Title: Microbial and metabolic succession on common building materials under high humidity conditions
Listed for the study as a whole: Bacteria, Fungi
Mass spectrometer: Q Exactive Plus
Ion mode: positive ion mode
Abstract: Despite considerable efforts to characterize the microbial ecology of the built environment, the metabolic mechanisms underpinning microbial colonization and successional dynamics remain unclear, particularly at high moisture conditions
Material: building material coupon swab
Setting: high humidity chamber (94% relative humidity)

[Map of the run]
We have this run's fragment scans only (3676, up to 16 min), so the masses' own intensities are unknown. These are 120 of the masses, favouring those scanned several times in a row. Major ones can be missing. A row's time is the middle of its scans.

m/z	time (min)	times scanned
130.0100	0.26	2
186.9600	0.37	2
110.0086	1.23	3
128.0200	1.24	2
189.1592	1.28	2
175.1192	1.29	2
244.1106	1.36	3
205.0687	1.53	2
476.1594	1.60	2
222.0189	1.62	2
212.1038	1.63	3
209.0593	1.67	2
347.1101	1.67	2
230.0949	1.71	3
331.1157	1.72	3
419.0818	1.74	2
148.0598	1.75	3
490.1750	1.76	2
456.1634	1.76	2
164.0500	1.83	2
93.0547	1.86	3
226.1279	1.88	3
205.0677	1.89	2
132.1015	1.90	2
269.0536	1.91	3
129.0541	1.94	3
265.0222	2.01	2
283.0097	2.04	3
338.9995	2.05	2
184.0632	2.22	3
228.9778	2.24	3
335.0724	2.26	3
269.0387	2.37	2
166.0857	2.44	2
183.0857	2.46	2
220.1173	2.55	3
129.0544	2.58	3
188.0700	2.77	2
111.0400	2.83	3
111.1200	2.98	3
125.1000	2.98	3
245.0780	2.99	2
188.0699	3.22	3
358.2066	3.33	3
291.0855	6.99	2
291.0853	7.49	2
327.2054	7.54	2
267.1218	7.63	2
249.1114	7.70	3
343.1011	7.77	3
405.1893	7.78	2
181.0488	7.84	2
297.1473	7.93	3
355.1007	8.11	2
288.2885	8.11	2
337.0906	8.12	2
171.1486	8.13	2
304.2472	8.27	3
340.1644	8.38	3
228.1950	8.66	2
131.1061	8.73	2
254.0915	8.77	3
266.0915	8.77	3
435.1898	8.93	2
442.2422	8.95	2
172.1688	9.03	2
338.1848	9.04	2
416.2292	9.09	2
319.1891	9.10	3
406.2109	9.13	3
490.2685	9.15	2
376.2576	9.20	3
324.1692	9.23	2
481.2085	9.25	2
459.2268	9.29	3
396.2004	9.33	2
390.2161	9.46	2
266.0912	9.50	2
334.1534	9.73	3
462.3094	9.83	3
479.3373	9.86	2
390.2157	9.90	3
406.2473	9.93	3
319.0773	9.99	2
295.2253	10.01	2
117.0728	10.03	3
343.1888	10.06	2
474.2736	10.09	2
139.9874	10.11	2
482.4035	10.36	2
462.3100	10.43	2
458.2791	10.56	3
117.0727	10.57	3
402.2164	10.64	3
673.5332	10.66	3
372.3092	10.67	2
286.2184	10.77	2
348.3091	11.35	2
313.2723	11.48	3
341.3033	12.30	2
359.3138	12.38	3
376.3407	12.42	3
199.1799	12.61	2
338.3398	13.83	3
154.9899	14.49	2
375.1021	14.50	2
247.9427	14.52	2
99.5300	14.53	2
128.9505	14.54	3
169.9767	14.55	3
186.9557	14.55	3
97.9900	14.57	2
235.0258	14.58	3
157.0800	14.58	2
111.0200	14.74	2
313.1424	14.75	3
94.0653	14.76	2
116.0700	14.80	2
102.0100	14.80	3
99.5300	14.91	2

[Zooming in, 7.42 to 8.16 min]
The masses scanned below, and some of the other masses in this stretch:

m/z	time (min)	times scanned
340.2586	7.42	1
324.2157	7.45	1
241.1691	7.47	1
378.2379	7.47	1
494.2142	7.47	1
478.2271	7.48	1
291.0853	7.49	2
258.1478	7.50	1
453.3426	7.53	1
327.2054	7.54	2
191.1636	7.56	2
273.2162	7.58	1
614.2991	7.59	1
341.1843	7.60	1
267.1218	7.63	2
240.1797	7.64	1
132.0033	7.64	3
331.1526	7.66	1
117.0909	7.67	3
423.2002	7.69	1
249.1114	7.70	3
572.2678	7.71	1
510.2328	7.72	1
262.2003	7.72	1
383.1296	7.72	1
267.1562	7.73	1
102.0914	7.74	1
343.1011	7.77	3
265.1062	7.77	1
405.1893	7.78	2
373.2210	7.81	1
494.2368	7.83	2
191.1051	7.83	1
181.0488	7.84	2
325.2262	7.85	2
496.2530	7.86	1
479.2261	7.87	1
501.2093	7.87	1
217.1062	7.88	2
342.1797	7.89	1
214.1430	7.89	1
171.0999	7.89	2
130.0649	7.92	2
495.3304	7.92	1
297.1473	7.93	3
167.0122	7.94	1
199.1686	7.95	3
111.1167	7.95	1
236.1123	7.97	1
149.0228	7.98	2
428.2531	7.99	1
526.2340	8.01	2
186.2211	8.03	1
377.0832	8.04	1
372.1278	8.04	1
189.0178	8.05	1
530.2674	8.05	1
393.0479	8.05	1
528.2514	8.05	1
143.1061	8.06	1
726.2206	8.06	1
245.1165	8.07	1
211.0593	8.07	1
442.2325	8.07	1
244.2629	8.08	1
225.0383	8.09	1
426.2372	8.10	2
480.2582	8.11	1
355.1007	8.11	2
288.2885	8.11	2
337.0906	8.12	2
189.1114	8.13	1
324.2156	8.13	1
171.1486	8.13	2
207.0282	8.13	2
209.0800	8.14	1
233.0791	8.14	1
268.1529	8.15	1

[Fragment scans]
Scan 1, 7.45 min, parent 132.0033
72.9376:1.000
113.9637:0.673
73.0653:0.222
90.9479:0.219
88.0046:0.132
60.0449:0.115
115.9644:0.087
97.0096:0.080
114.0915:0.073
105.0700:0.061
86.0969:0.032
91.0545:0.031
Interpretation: Unknown.

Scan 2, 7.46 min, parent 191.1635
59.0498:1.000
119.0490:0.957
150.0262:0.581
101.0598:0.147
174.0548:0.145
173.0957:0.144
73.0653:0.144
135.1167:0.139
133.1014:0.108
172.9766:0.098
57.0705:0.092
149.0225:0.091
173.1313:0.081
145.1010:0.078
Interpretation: Tentative composition C10H23O3+. Much of the strong signal is not assigned to this ion.

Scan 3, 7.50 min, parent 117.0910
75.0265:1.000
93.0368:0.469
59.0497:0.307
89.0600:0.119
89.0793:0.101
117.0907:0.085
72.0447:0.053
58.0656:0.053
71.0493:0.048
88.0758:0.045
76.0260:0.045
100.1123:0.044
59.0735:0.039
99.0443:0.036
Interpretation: Likely formula C6H12O2 ([M+H]+, ion C6H13O2+). Much of the strong signal is not assigned to this ion.

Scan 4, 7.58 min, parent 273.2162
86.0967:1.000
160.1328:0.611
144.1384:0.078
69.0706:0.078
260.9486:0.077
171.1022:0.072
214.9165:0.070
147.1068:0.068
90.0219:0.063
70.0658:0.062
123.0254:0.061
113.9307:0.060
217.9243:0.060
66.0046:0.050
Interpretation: Likely formula C14H28N2O3 ([M+H]+, ion C14H29N2O3+).
Fragment ions:
  69.0706 C5H9+
  70.0658 C4H8N+
  86.0967 C5H12N+
  144.1384 C8H18NO+
  160.1328 C8H18NO2+
  171.1022 C9H15O3+

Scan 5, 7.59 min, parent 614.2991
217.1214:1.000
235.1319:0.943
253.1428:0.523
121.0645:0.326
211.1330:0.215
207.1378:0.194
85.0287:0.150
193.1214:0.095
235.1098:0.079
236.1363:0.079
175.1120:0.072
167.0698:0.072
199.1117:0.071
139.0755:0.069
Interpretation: Likely formula C26H44O15 ([M+NH4]+, ion C26H48NO15+). Likely class: Fatty Acyls.
Fragment ions:
  85.0287 C4H5O2+
  121.0645 C8H9O+
  139.0755 C8H11O2+
  167.0698 C9H11O3+
  175.1120 C12H15O+
  193.1214 C12H17O2+
  199.1117 C14H15O+
  207.1378 C13H19O2+
  211.1330 C12H19O3+
  217.1214 C14H17O2+
  235.1319 C14H19O3+
  253.1428 C14H21O4+

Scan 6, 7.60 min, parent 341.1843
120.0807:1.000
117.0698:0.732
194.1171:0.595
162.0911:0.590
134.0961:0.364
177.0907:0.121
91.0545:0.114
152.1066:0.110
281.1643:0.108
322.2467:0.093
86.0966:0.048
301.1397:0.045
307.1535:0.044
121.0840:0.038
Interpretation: Likely formula C20H24N2O3 ([M+H]+, ion C20H25N2O3+).
Possible structures for C20H24N2O3 [M+H]+ (probability):
  CC(=O)OCC(Cc1ccccc1)NC(=O)C(N)Cc1ccccc1 44%
  N-acetyl-l-phenylalanyl-l-phenylalaninol, CC(=O)NC(Cc1ccccc1)C(=O)NC(CO)Cc1ccccc1 4%
  something else 52%
Fragment ions:
  86.0966 C5H12N+
  91.0545 C7H7+
  117.0698 C9H9+
  120.0807 C8H10N+
  134.0961 C9H12N+
  152.1066 C9H14NO+
  162.0911 C10H12NO+
  177.0907 C11H13O2+
  194.1171 C11H16NO2+
  281.1643 C18H21N2O+

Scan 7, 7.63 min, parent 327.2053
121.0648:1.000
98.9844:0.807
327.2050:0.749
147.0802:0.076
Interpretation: Tentative composition C20H27N2O2+.
Possible structures for C20H26N2O2 [M+H]+ (probability):
  COc1ccc(CC2CNC(Cc3ccc(OC)cc3)CN2)cc1 (in silico) 16%
  something else 84%
Fragment ions:
  121.0648 C8H9O+
  147.0802 C10H11O+
  327.2050 C20H27N2O2+ (precursor)

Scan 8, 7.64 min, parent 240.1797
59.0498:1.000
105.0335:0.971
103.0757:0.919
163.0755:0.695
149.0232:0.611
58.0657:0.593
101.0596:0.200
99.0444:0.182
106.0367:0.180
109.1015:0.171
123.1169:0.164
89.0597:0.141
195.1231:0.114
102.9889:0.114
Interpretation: The ion is C10H26NO5+.
Fragment ions:
  59.0498 C3H7O+
  89.0597 C4H9O2+
  99.0444 C5H7O2+
  101.0596 C5H9O2+
  103.0757 C5H11O2+
  109.1015 C8H13+
  123.1169 C9H15+
  195.1231 C8H19O5+

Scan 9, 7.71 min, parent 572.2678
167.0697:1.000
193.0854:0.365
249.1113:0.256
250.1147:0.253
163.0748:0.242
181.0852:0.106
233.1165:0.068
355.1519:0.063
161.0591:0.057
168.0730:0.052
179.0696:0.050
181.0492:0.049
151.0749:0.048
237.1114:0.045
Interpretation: Likely formula C27H38O12 ([M+NH4]+, ion C27H42NO12+).
Possible structures for C27H38O12 [M+NH4]+ (probability):
  Ssioriside, COc1cc(CC(CO)C(COC2OCC(O)C(O)C2O)Cc2cc(OC)c(O)c(OC)c2)cc(OC)c1O 44%
  something else 56%
Fragment ions:
  151.0749 C9H11O2+
  161.0591 C10H9O2+
  163.0748 C10H11O2+
  167.0697 C9H11O3+
  179.0696 C10H11O3+
  181.0492 C9H9O4+
  181.0852 C10H13O3+
  193.0854 C11H13O3+
  233.1165 C14H17O3+
  237.1114 C13H17O4+
  249.1113 C14H17O4+

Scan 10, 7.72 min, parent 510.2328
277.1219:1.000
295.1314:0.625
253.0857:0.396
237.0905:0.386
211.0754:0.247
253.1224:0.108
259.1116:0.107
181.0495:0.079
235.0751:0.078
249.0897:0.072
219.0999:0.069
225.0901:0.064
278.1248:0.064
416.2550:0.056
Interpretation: Likely formula C25H32O10 ([M+NH4]+, ion C25H36NO10+).
Fragment ions:
  181.0495 C9H9O4+
  211.0754 C14H11O2+
  225.0901 C15H13O2+
  235.0751 C16H11O2+
  237.0905 C16H13O2+
  249.0897 C17H13O2+
  253.0857 C16H13O3+
  253.1224 C17H17O2+
  259.1116 C19H15O+
  277.1219 C19H17O2+

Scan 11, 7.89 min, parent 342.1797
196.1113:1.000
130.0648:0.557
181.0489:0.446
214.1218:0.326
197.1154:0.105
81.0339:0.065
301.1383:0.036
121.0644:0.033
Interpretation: Ranked ion formulas (unconfirmed): C19H24N3O3+ 0.71. If right, neutral C19H23N3O3, [M+H]+. Assuming C19H24N3O3+: peaks explained: 214.1218 C14H16NO+, 196.1113 C14H14N+, 130.0648 C9H8N+, 81.0339 C5H5O+.

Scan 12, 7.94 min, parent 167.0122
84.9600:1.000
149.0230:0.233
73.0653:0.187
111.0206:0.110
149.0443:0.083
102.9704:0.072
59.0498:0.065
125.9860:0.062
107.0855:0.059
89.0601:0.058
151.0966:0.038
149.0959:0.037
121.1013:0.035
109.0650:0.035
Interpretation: Reads as inorganic or metal-containing ion. A better scan would help confirm this.

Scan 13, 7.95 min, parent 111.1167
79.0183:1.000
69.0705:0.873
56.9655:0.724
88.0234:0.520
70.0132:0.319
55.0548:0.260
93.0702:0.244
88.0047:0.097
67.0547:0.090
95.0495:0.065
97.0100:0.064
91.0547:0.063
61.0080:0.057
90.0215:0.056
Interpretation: The ion is C8H15+. A better scan would help confirm this. Much of the strong signal is not assigned to this ion.

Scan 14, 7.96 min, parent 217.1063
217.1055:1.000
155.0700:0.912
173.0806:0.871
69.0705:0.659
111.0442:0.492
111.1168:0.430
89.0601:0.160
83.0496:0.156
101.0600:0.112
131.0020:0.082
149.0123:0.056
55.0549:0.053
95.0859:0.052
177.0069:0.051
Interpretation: Likely formula C10H16O5 ([M+H]+, ion C10H17O5+).
Fragment ions:
  55.0549 C4H7+
  69.0705 C5H9+
  83.0496 C5H7O+
  89.0601 C4H9O2+
  95.0859 C7H11+
  101.0600 C5H9O2+
  111.0442 C6H7O2+
  111.1168 C8H15+
  155.0700 C8H11O3+
  173.0806 C8H13O4+
  217.1055 C10H17O5+ (precursor)

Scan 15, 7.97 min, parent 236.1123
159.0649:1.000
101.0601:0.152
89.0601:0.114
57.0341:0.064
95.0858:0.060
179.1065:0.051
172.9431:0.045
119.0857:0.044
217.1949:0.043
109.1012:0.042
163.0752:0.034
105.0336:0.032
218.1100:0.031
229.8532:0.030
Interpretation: Likely triacetin, CC(=O)OCC(COC(C)=O)OC(C)=O (C9H14O6, [M+NH4]+).
Possible structures for C9H14O6 [M+NH4]+ (probability):
  triacetin, CC(=O)OCC(COC(C)=O)OC(C)=O 72%
  1,1-diacetyloxypropan-2-yl acetate, CC(=O)OC(C)C(OC(C)=O)OC(C)=O 6%
  something else 22%
Fragment ions:
  57.0341 C3H5O+
  89.0601 C4H9O2+
  95.0858 C7H11+
  101.0601 C5H9O2+
  109.1012 C8H13+
  159.0649 C7H11O4+

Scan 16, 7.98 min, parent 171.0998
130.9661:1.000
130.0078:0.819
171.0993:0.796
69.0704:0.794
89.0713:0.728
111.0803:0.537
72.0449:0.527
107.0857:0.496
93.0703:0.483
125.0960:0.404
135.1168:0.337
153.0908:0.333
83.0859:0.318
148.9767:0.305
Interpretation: Mass differences fit H2O to 153.0908, CH2O2 to 125.0960, C2H4O2 to 111.0803. Fragments with one fitting formula: 107.0857 C8H11+.

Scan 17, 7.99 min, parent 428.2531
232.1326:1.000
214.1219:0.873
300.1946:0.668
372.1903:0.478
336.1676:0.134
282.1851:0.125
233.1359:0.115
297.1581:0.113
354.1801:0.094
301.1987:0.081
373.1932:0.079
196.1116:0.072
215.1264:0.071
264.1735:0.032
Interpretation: Likely formula C24H33N3O4 ([M+H]+, ion C24H34N3O4+). Likely class: Carboxylic acids and derivatives.
Possible structures for C24H33N3O4 [M+H]+ (probability):
  C=CC(C)(C)c1[nH]c2c(CC(O)C(C)(C)O)cccc2c1CC1NC(=O)C(C)NC1=O 8%
  Rubrumazine C, C=CC(C)(C)c1[nH]c2ccc(CC(O)C(C)(C)O)cc2c1CC1NC(=O)C(C)NC1=O 5%
  something else 87%
Fragment ions:
  196.1116 C14H14N+
  214.1219 C14H16NO+
  232.1326 C14H18NO2+
  282.1851 C19H24NO+
  297.1581 C18H21N2O2+
  300.1946 C19H26NO2+
  354.1801 C20H24N3O3+
  372.1903 C20H26N3O4+

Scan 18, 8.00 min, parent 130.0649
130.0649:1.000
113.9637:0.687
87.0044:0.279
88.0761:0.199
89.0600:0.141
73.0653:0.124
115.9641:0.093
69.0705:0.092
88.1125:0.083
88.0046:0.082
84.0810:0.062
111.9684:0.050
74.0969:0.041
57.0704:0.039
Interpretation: Tentative composition C9H8N+. May be an in-source fragment. Much of the strong signal is not assigned to this ion.

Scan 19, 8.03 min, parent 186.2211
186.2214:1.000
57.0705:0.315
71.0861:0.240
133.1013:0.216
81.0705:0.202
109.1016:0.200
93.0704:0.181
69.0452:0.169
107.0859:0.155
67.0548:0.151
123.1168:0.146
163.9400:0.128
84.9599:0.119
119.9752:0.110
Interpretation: The ion is C12H28N+.

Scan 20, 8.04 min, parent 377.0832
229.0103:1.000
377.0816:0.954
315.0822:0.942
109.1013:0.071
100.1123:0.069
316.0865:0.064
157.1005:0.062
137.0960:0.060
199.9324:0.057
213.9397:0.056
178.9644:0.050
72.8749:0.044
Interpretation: Likely formula C16H18O9 ([M+Na]+, ion C16H18NaO9+).
Possible structures for C16H18O9 [M+Na]+ (probability):
  C=C(Oc1cc(C(=O)OCCC(C)(O)CC(=O)O)ccc1O)C(=O)O 13%
  something else 87%
Fragment ions:
  109.1013 C8H13+
  137.0960 C9H13O+
  157.1005 C12H13+
  229.0103 C10H6NaO5+
  315.0822 C15H16NaO6+
  377.0816 C16H18NaO9+ (precursor)

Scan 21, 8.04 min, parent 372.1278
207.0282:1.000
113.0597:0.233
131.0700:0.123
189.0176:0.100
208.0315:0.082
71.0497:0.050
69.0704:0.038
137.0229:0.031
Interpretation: Comes out with scan 20, and together they fit one molecule, C16H18O9, as [M+Na]+ there and [M+NH4]+ here. The ion is then C16H22NO9+.
Fragment ions:
  71.0497 C4H7O+
  113.0597 C6H9O2+
  131.0700 C6H11O3+
  207.0282 C10H7O5+

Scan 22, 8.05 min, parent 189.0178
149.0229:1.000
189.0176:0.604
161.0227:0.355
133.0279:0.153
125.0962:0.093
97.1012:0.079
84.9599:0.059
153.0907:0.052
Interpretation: Tentative composition C10H5O4+.
Fragment ions:
  133.0279 C8H5O2+
  161.0227 C9H5O3+
  189.0176 C10H5O4+ (precursor)

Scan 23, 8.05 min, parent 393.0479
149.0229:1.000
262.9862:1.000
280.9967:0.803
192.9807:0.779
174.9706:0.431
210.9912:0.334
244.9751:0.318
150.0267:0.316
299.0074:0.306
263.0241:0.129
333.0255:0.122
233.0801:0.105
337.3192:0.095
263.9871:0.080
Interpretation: Ranked ion formulas (unconfirmed): C15H13N4O7S+ 0.15.

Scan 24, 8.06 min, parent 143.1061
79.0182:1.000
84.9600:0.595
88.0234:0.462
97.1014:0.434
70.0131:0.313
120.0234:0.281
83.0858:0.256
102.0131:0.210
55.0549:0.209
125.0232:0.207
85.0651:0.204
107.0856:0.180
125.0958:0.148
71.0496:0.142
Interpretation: Likely formula C8H14O2 ([M+H]+, ion C8H15O2+). Much of the strong signal is not assigned to this ion.

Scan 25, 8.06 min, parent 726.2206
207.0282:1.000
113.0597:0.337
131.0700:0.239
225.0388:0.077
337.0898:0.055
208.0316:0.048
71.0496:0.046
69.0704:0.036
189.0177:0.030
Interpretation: Tentative composition C32H40NO18+.
Fragment ions:
  71.0496 C4H7O+
  113.0597 C6H9O2+
  131.0700 C6H11O3+
  207.0282 C10H7O5+
  225.0388 C10H9O6+
  337.0898 C16H17O8+

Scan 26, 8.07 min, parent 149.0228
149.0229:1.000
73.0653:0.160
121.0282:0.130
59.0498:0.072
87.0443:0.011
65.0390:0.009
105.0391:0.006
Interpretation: The ion is C8H5O3+. May be an in-source fragment.

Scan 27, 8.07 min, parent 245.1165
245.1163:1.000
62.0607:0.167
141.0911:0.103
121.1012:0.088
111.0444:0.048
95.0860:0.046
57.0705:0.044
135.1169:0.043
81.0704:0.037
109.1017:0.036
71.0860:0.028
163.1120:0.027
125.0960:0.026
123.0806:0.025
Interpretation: Tentative composition C15H17O3+.
Fragment ions:
  57.0705 C4H9+
  71.0860 C5H11+
  81.0704 C6H9+
  95.0860 C7H11+
  109.1017 C8H13+
  111.0444 C6H7O2+
  121.1012 C9H13+
  123.0806 C8H11O+
  125.0960 C8H13O+
  141.0911 C8H13O2+
  163.1120 C11H15O+
  245.1163 C15H17O3+ (precursor)

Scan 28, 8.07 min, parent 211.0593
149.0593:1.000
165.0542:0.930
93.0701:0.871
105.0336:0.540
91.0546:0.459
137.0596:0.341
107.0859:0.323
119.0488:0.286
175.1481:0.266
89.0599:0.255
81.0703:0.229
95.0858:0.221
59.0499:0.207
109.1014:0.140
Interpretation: Likely formula C10H10O5 ([M+H]+, ion C10H11O5+).
Fragment ions:
  59.0499 C3H7O+
  81.0703 C6H9+
  91.0546 C7H7+
  93.0701 C7H9+
  95.0858 C7H11+
  105.0336 C7H5O+
  119.0488 C8H7O+
  137.0596 C8H9O2+
  149.0593 C9H9O2+
  165.0542 C9H9O3+

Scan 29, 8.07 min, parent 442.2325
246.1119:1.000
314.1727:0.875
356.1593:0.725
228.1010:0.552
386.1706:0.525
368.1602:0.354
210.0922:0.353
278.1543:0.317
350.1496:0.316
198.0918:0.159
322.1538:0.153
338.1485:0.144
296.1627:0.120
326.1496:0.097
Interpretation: Likely formula C24H31N3O5 ([M+H]+, ion C24H32N3O5+).
Possible structures for C24H31N3O5 [M+H]+ (probability):
  C=CC(C)(C)c1[nH]c2c3c(ccc2c1CC1NC(=O)C(C)NC1=O)OC(C)(C)C(O)C3O (in silico) 13%
  something else 87%
Fragment ions:
  198.0918 C13H12NO+
  210.0922 C14H12NO+
  228.1010 C14H14NO2+
  246.1119 C14H16NO3+
  278.1543 C19H20NO+
  296.1627 C19H22NO2+
  314.1727 C14H24N3O5+
  322.1538 C19H20N3O2+
  326.1496 C18H20N3O3+
  338.1485 C19H20N3O3+
  350.1496 C22H22O4+•
  356.1593 C19H22N3O4+
  368.1602 C20H22N3O4+
  386.1706 C20H24N3O5+

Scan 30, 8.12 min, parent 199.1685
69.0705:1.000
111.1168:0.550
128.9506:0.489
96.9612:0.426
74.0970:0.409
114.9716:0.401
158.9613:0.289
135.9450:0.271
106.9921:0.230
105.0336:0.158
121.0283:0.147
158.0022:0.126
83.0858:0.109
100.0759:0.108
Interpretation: Likely formula C12H22O2 ([M+H]+, ion C12H23O2+). Much of the strong signal is not assigned to this ion.

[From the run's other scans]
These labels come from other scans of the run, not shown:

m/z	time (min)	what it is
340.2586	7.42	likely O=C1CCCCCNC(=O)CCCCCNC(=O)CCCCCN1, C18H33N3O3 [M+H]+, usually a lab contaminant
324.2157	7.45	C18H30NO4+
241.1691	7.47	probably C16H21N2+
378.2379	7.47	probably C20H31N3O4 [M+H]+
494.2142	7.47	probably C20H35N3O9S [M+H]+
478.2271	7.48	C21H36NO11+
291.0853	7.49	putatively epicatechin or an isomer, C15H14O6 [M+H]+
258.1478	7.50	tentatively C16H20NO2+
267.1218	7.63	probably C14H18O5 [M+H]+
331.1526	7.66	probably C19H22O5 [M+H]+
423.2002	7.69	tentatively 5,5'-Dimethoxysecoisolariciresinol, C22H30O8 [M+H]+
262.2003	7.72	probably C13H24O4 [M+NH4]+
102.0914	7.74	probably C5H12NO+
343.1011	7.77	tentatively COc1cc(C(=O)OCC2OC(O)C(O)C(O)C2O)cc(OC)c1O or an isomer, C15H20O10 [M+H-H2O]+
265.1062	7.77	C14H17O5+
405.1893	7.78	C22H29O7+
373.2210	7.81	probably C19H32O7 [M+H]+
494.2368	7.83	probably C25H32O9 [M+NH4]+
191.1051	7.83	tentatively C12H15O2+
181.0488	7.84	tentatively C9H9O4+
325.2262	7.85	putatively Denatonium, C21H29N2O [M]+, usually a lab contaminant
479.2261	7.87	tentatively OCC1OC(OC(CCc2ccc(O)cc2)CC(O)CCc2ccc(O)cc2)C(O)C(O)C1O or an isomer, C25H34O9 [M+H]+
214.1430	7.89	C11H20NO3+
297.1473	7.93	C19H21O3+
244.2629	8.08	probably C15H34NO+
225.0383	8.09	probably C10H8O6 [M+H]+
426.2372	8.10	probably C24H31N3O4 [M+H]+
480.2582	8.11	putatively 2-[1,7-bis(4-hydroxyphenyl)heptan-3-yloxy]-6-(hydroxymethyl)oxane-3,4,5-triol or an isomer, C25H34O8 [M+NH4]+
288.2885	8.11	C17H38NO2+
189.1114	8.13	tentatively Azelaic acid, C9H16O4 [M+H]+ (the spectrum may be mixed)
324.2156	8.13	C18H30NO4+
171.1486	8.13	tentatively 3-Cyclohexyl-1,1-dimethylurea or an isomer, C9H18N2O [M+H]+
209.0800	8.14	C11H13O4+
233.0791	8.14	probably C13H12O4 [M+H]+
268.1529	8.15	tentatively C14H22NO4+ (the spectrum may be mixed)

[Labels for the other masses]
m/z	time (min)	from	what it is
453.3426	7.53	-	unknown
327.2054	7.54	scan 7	tentatively C20H27N2O2+
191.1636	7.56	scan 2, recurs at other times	tentatively C10H23O3+ (the spectrum may be mixed) (perhaps background, or a peak's tail)
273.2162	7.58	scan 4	probably C14H28N2O3 [M+H]+
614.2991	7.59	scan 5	probably C26H44O15 [M+NH4]+
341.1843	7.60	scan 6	probably C20H24N2O3 [M+H]+
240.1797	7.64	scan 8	C10H26NO5+
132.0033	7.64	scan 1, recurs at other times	unknown (perhaps background, or a peak's tail)
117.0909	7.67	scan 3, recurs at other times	probably C6H12O2 [M+H]+ (the spectrum may be mixed) (perhaps background, or a peak's tail)
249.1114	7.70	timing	probably [M+H-H2O]+ of the molecule that gives 267.1218 (C14H18O5)
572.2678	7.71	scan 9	probably C27H38O12 [M+NH4]+
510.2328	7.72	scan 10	probably C25H32O10 [M+NH4]+
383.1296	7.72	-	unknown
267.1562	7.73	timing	probably [M+Na]+ of the molecule that gives 262.2003 (C13H24O4)
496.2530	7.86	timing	probably [M+NH4]+ of the molecule that gives 479.2261 (C25H34O9)
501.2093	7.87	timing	probably [M+Na]+ of the molecule that gives 479.2261 (C25H34O9)
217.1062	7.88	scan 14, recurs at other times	probably C10H16O5 [M+H]+ (perhaps background, or a peak's tail)
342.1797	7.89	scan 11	unknown
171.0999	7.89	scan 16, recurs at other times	unknown (perhaps background, or a peak's tail)
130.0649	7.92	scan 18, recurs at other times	tentatively C9H8N+ (the spectrum may be mixed) (perhaps background, or a peak's tail)
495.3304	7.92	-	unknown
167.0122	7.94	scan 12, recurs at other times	probably an inorganic or metal-containing ion (perhaps background, or a peak's tail)
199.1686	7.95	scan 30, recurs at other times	probably C12H22O2 [M+H]+ (the spectrum may be mixed) (perhaps background, or a peak's tail)
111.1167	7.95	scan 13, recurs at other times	probably C8H15+ (the spectrum may be mixed) (perhaps background, or a peak's tail)
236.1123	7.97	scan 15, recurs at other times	likely triacetin, C9H14O6 [M+NH4]+ (perhaps background, or a peak's tail)
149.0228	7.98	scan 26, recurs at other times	probably C8H5O3+ (perhaps background, or a peak's tail)
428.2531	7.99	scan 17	probably C24H33N3O4 [M+H]+
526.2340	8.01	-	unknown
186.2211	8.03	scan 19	probably C12H28N+
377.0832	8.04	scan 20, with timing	probably [M+Na]+ of the molecule that gives 372.1278 (C16H18O9)
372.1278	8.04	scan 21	probably C16H18O9 [M+NH4]+
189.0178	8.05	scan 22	tentatively C10H5O4+
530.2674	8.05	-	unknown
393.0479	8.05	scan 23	unknown
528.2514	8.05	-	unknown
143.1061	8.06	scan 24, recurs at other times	probably C8H14O2 [M+H]+ (the spectrum may be mixed) (perhaps background, or a peak's tail)
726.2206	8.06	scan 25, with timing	probably [2M+NH4]+ of the molecule that gives 372.1278 (C16H18O9)
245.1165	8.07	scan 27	tentatively C15H17O3+
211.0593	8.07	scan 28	probably C10H10O5 [M+H]+
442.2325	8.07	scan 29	probably C24H31N3O5 [M+H]+
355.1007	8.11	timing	probably [M+H]+ of the molecule that gives 372.1278 (C16H18O9)
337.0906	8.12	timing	probably [M+H-H2O]+ of the molecule that gives 372.1278 (C16H18O9)
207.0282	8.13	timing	probably [M+H-H2O]+ of the molecule that gives 225.0383 (C10H8O6)

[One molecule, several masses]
- At 7.63 min, 2 masses probably come from one molecule, C14H18O5: 267.1218 [M+H]+ and 249.1114 [M+H-H2O]+.
- At 7.72 min, 2 masses probably come from one molecule, C13H24O4: 262.2003 [M+NH4]+ and 267.1562 [M+Na]+.
- At 7.87 min, 3 masses probably come from one molecule, tentatively OCC1OC(OC(CCc2ccc(O)cc2)CC(O)CCc2ccc(O)cc2)C(O)C(O)C1O or an isomer (C25H34O9): 479.2261 [M+H]+, 501.2093 [M+Na]+ and 496.2530 [M+NH4]+.
- At 8.04 min, 5 masses probably come from one molecule, C16H18O9: 372.1278 [M+NH4]+, 355.1007 [M+H]+, 377.0832 [M+Na]+, 337.0906 [M+H-H2O]+ and 726.2206 [2M+NH4]+.
- At 8.09 min, 2 masses probably come from one molecule, C10H8O6: 225.0383 [M+H]+ and 207.0282 [M+H-H2O]+.